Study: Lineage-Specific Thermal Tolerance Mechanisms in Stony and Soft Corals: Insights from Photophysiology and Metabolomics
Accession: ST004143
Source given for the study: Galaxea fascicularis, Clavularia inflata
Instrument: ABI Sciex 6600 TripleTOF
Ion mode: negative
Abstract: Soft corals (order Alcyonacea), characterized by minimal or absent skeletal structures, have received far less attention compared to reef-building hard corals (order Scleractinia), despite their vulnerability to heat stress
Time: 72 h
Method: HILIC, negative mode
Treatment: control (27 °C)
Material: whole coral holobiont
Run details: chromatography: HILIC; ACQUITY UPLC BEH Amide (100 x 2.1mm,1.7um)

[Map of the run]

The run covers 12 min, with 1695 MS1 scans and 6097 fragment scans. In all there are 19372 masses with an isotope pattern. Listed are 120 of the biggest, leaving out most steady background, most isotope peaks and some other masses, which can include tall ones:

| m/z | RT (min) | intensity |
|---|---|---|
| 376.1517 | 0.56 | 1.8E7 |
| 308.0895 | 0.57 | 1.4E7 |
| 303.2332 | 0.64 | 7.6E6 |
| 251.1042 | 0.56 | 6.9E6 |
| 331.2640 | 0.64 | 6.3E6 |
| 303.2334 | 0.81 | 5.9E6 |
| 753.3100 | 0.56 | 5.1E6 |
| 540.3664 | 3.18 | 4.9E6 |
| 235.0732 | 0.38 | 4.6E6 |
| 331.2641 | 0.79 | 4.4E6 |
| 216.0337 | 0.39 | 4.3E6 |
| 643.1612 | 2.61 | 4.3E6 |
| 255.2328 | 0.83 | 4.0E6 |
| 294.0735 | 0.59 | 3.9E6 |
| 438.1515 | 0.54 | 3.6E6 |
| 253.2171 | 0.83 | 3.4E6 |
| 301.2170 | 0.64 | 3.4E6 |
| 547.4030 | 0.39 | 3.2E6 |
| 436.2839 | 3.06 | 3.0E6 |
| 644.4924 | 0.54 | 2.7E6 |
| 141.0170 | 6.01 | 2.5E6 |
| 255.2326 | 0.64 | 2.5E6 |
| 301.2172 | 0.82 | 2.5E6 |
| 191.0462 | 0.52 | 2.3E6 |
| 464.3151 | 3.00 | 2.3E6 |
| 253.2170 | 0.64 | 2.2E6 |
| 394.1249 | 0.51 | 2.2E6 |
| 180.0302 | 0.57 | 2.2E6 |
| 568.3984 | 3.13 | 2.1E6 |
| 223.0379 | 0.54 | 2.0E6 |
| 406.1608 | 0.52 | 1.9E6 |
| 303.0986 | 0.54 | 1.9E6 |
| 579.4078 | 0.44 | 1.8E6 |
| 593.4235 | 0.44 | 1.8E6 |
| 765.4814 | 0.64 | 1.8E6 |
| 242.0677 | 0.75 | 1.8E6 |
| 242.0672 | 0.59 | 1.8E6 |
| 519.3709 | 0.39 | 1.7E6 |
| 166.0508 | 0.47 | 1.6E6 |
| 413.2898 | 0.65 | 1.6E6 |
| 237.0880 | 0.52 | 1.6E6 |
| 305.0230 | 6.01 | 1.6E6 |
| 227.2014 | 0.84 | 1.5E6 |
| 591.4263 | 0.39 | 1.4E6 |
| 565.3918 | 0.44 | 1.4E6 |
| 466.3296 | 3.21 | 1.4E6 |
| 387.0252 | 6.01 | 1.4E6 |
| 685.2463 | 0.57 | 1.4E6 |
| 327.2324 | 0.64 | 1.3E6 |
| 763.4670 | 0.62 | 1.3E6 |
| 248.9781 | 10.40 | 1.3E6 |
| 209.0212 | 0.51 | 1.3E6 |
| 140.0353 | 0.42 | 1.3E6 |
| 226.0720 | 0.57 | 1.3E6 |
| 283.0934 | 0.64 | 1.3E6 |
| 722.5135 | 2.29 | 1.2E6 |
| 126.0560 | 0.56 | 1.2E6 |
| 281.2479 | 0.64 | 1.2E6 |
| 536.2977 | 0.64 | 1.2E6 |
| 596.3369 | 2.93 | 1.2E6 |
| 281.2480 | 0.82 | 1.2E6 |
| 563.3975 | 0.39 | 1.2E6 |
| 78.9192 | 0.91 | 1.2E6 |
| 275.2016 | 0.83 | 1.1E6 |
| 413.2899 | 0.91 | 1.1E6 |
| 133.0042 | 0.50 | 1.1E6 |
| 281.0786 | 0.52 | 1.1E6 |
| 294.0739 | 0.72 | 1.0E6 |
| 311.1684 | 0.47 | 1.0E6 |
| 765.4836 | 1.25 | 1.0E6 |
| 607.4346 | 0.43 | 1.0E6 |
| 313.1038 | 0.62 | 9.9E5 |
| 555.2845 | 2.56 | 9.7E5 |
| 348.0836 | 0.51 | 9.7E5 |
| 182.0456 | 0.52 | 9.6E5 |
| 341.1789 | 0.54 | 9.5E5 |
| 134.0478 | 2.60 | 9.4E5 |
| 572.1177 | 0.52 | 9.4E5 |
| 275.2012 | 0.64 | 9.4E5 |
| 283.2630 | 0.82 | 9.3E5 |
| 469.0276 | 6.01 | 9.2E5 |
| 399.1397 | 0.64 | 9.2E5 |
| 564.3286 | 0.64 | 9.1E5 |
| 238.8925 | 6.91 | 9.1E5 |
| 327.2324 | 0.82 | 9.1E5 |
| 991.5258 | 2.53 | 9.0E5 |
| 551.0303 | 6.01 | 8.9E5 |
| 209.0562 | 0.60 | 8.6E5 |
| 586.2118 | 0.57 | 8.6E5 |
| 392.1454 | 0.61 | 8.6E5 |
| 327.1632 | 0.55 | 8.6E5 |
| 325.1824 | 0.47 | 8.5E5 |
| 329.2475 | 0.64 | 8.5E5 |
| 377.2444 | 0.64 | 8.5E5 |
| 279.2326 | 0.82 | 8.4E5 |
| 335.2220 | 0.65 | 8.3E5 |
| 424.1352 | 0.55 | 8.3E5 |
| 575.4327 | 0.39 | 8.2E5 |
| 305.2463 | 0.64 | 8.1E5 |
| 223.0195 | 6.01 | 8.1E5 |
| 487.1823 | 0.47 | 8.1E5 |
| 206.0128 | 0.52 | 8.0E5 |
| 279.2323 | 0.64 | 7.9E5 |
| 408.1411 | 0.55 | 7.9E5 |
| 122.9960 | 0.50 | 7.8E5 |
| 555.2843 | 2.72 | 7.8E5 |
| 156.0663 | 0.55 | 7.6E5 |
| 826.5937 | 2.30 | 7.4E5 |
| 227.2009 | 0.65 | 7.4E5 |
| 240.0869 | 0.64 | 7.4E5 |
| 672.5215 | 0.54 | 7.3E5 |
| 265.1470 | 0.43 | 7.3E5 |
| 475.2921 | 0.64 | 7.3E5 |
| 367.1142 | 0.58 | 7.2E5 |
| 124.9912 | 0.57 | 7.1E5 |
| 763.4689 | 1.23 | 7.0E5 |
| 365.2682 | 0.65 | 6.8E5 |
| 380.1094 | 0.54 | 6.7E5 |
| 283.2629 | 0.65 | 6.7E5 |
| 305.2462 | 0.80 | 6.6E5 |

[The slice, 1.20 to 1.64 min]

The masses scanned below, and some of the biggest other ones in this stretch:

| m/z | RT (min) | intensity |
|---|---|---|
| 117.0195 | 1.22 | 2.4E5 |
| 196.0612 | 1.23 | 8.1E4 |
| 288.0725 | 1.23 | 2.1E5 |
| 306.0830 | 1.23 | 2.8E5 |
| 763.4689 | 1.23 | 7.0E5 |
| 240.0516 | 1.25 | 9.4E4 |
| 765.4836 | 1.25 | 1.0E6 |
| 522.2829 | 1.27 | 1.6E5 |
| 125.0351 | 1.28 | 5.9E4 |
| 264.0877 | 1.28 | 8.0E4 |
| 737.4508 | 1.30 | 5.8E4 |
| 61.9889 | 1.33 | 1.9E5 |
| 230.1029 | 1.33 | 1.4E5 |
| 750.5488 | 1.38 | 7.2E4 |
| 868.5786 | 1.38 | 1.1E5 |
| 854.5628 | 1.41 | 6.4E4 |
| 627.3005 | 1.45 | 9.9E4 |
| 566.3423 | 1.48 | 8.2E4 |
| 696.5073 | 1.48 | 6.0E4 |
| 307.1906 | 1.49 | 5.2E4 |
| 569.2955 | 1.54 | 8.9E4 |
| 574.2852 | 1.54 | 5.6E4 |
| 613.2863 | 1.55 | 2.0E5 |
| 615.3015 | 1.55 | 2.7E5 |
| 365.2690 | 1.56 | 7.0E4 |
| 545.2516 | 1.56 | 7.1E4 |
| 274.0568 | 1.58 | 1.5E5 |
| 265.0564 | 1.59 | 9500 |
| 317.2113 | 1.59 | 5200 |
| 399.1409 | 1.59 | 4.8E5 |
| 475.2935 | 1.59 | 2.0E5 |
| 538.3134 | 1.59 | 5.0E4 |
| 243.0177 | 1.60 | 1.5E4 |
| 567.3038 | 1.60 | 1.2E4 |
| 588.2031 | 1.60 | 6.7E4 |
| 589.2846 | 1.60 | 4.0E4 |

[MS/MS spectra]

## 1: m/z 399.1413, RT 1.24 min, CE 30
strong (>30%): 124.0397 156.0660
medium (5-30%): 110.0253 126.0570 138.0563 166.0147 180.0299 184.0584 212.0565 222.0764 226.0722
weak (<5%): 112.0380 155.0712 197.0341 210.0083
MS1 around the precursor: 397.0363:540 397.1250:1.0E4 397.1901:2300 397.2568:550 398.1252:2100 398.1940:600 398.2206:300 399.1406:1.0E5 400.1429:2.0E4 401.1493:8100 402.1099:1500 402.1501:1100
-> Likely magnesium adduct ion: MgC16H25NO9-.

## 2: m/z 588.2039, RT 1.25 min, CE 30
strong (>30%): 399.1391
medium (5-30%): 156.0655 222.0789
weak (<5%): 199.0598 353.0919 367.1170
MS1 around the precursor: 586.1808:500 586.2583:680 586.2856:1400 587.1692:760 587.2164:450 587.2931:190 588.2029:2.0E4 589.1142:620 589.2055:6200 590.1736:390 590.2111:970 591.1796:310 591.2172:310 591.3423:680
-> Unknown.

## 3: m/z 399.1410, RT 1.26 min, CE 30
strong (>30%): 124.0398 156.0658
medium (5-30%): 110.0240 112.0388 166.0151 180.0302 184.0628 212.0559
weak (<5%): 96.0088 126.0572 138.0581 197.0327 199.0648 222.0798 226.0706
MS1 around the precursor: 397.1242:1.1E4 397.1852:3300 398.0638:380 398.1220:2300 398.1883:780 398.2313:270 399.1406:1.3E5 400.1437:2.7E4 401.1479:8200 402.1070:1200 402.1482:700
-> Likely magnesium adduct ion: MgC16H25NO9-.

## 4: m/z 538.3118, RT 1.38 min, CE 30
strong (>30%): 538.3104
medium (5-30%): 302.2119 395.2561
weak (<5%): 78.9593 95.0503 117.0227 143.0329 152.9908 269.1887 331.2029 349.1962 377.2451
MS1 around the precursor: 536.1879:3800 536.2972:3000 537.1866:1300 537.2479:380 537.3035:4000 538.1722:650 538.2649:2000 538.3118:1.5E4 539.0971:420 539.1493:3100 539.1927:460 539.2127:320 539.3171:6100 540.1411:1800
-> Best ion formula, uncertain: C25H49NO9P-. Likely class: Glycerophospholipids.
Peak assignments:
  538.3104: precursor
  395.2561: C19H40O6P-
  377.2451: C19H38O5P-
  331.2029: C17H32O4P-
  143.0329: C6H7O4-
  95.0503: C6H7O-
  78.9593: O3P-

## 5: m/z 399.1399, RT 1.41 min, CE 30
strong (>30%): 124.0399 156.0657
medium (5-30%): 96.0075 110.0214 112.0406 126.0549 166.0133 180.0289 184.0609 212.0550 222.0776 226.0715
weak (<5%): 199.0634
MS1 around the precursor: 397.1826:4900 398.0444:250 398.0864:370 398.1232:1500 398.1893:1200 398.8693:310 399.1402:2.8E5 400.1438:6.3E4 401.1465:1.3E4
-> Likely magnesium adduct ion: MgC16H25NO9-.

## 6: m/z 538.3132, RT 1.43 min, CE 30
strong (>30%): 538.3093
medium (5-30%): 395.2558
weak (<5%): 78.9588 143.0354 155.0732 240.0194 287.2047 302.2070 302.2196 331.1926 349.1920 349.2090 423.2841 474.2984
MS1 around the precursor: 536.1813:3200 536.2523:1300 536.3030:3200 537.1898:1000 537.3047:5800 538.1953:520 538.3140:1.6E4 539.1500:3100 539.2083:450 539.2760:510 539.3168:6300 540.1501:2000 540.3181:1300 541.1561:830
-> Best ion formula, uncertain: C25H49NO9P-. Likely class: Glycerophospholipids.
Peak assignments:
  538.3093: precursor
  474.2984: C24H45NO6P- (CH2O2 + H2O lost)
  395.2558: C19H40O6P-
  143.0354: C6H7O4-
  78.9588: O3P-

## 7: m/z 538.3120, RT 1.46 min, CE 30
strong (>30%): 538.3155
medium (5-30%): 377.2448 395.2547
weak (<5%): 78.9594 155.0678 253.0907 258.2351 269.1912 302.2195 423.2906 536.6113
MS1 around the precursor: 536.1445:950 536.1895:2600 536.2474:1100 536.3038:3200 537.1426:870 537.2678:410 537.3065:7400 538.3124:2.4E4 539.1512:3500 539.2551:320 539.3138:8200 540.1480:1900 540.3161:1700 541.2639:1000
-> A weak lead: PS O-19:0, C25H50NO9P, [M-H]-.
Peak assignments:
  538.3155: precursor
  395.2547: C19H40O6P-
  377.2448: C19H38O5P-
  78.9594: O3P-

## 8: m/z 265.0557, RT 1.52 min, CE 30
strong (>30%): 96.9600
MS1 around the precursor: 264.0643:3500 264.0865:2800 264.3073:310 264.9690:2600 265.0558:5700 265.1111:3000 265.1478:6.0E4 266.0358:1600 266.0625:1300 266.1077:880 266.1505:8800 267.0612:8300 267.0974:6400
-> Best ion formula, uncertain: C13H13O4S-. A better scan would help confirm this. The spectrum may be mixed.
Peak assignments:
  96.9600: HO4S-

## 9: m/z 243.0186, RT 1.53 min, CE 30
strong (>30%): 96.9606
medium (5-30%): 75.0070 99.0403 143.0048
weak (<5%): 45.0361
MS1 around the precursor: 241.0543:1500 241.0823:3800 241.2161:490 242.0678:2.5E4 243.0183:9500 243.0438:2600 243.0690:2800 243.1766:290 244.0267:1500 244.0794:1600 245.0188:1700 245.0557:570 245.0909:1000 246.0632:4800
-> Likely formula C6H12O8S ([M-H]-, ion C6H11O8S-). A better scan would help confirm this.
Possible structures for C6H12O8S [M-H]- (probability):
  0.11 CC1OC(OS(=O)(=O)O)C(O)C(O)C1O
  0.07 CC1OC(O)C(O)C(OS(=O)(=O)O)C1O
  0.05 [(2S)-3,4,5-trihydroxyoxan-2-yl]methyl hydrogen sulfate, O=S(=O)(O)OCC1OCC(O)C(O)C1O
  0.04 CC(OS(=O)(=O)O)C(O)C(O)C(O)C=O
  0.73 other
Peak assignments:
  96.9606: HO4S-
  75.0070: C2H3O3-

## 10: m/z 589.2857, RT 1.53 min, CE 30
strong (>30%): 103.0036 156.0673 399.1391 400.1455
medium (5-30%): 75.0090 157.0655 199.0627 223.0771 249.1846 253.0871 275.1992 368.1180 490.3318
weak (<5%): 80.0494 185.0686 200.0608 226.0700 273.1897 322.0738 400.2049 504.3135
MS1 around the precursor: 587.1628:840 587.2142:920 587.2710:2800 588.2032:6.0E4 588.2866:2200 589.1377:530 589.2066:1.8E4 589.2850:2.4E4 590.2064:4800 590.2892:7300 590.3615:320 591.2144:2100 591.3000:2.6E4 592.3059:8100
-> Fragments with one fitting formula: 103.0036 C3H3O4-, 75.0090 C2H3O3-.

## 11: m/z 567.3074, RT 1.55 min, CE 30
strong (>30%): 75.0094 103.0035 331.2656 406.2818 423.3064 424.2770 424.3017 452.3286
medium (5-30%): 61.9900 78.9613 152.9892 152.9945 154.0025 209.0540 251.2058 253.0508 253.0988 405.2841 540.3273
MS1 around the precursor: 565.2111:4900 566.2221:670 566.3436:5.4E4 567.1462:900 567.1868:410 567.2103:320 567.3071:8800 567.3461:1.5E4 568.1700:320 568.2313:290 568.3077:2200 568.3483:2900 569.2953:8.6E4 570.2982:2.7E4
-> Fragments with one fitting formula: 103.0035 C3H3O4-, 75.0094 C2H3O3-. The spectrum may be mixed.

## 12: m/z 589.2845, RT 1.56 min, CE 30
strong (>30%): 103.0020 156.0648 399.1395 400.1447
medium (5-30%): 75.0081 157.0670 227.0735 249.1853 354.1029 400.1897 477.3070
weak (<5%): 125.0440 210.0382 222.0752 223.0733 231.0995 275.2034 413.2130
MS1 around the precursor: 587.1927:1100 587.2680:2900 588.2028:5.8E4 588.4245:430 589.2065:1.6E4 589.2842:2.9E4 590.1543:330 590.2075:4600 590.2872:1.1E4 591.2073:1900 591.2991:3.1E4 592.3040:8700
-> Fragments with one fitting formula: 103.0020 C3H3O4-, 75.0081 C2H3O3-.

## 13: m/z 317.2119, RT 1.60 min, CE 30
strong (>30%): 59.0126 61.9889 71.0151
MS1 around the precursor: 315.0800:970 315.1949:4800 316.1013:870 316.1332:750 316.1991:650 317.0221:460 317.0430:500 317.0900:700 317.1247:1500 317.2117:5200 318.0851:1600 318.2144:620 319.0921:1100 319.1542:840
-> Best ion formula, uncertain: C20H29O3-.
Peak assignments:
  71.0151: C3H3O2-
  59.0126: C2H3O2-

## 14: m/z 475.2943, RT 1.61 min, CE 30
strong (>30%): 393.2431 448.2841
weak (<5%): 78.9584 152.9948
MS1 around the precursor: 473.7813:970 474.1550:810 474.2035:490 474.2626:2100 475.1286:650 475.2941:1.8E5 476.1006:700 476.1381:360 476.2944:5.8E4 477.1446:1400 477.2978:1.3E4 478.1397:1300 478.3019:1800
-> Formula candidates: C22H43N4O5S-, score 0.15. Losses from the precursor: HCN to 448.2841.

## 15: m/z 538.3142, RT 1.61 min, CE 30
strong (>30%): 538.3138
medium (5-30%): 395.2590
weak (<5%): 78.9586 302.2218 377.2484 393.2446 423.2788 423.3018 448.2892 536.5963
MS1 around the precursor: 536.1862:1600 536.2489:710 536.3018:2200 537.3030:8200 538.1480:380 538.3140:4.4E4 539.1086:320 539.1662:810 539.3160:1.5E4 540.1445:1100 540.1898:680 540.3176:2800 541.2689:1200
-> Likely the lipid PS O-19:0 (C25H50NO9P, [M-H]-).
Peak assignments:
  538.3138: precursor
  423.2788: C24H39O6-
  395.2590: C19H40O6P-
  78.9586: O3P-

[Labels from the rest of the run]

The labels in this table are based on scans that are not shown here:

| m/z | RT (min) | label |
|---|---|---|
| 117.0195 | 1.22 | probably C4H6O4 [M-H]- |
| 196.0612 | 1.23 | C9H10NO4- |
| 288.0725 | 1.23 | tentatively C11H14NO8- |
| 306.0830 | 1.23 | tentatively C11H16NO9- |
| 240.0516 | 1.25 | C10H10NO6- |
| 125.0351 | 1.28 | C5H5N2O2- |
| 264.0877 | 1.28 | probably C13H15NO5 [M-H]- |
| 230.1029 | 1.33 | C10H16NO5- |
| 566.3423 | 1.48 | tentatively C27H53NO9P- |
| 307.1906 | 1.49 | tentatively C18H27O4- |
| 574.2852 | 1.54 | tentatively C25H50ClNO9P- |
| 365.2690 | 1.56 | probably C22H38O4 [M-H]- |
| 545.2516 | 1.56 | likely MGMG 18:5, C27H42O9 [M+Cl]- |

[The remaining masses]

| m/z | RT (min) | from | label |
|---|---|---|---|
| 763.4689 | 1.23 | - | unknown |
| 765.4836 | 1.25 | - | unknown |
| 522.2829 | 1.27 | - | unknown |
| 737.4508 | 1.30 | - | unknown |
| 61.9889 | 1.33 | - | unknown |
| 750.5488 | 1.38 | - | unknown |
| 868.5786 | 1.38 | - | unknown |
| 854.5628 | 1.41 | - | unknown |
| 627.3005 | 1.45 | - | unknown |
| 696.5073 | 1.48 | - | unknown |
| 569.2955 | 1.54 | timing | probably [M+CH3COO]- of the molecule that gives 545.2516 (likely MGMG 18:5) |
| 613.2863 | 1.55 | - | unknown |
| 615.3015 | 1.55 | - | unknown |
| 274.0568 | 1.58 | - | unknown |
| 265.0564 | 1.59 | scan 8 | tentatively C13H13O4S- (the spectrum may be mixed) |
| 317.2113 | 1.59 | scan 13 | tentatively C20H29O3- |
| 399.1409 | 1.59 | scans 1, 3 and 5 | probably a magnesium adduct ion |
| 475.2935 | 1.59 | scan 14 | unknown |
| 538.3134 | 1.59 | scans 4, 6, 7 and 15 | likely PS O-19:0, C25H50NO9P [M-H]- |
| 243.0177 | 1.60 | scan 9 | probably C6H12O8S [M-H]- |
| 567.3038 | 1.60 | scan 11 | unknown |
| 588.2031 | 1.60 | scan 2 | unknown |
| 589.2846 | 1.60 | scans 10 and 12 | unknown |

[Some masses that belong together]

- At 1.56 min, 2 masses probably come from one molecule, likely MGMG 18:5 (C27H42O9): 545.2516 [M+Cl]- and 569.2955 [M+CH3COO]-.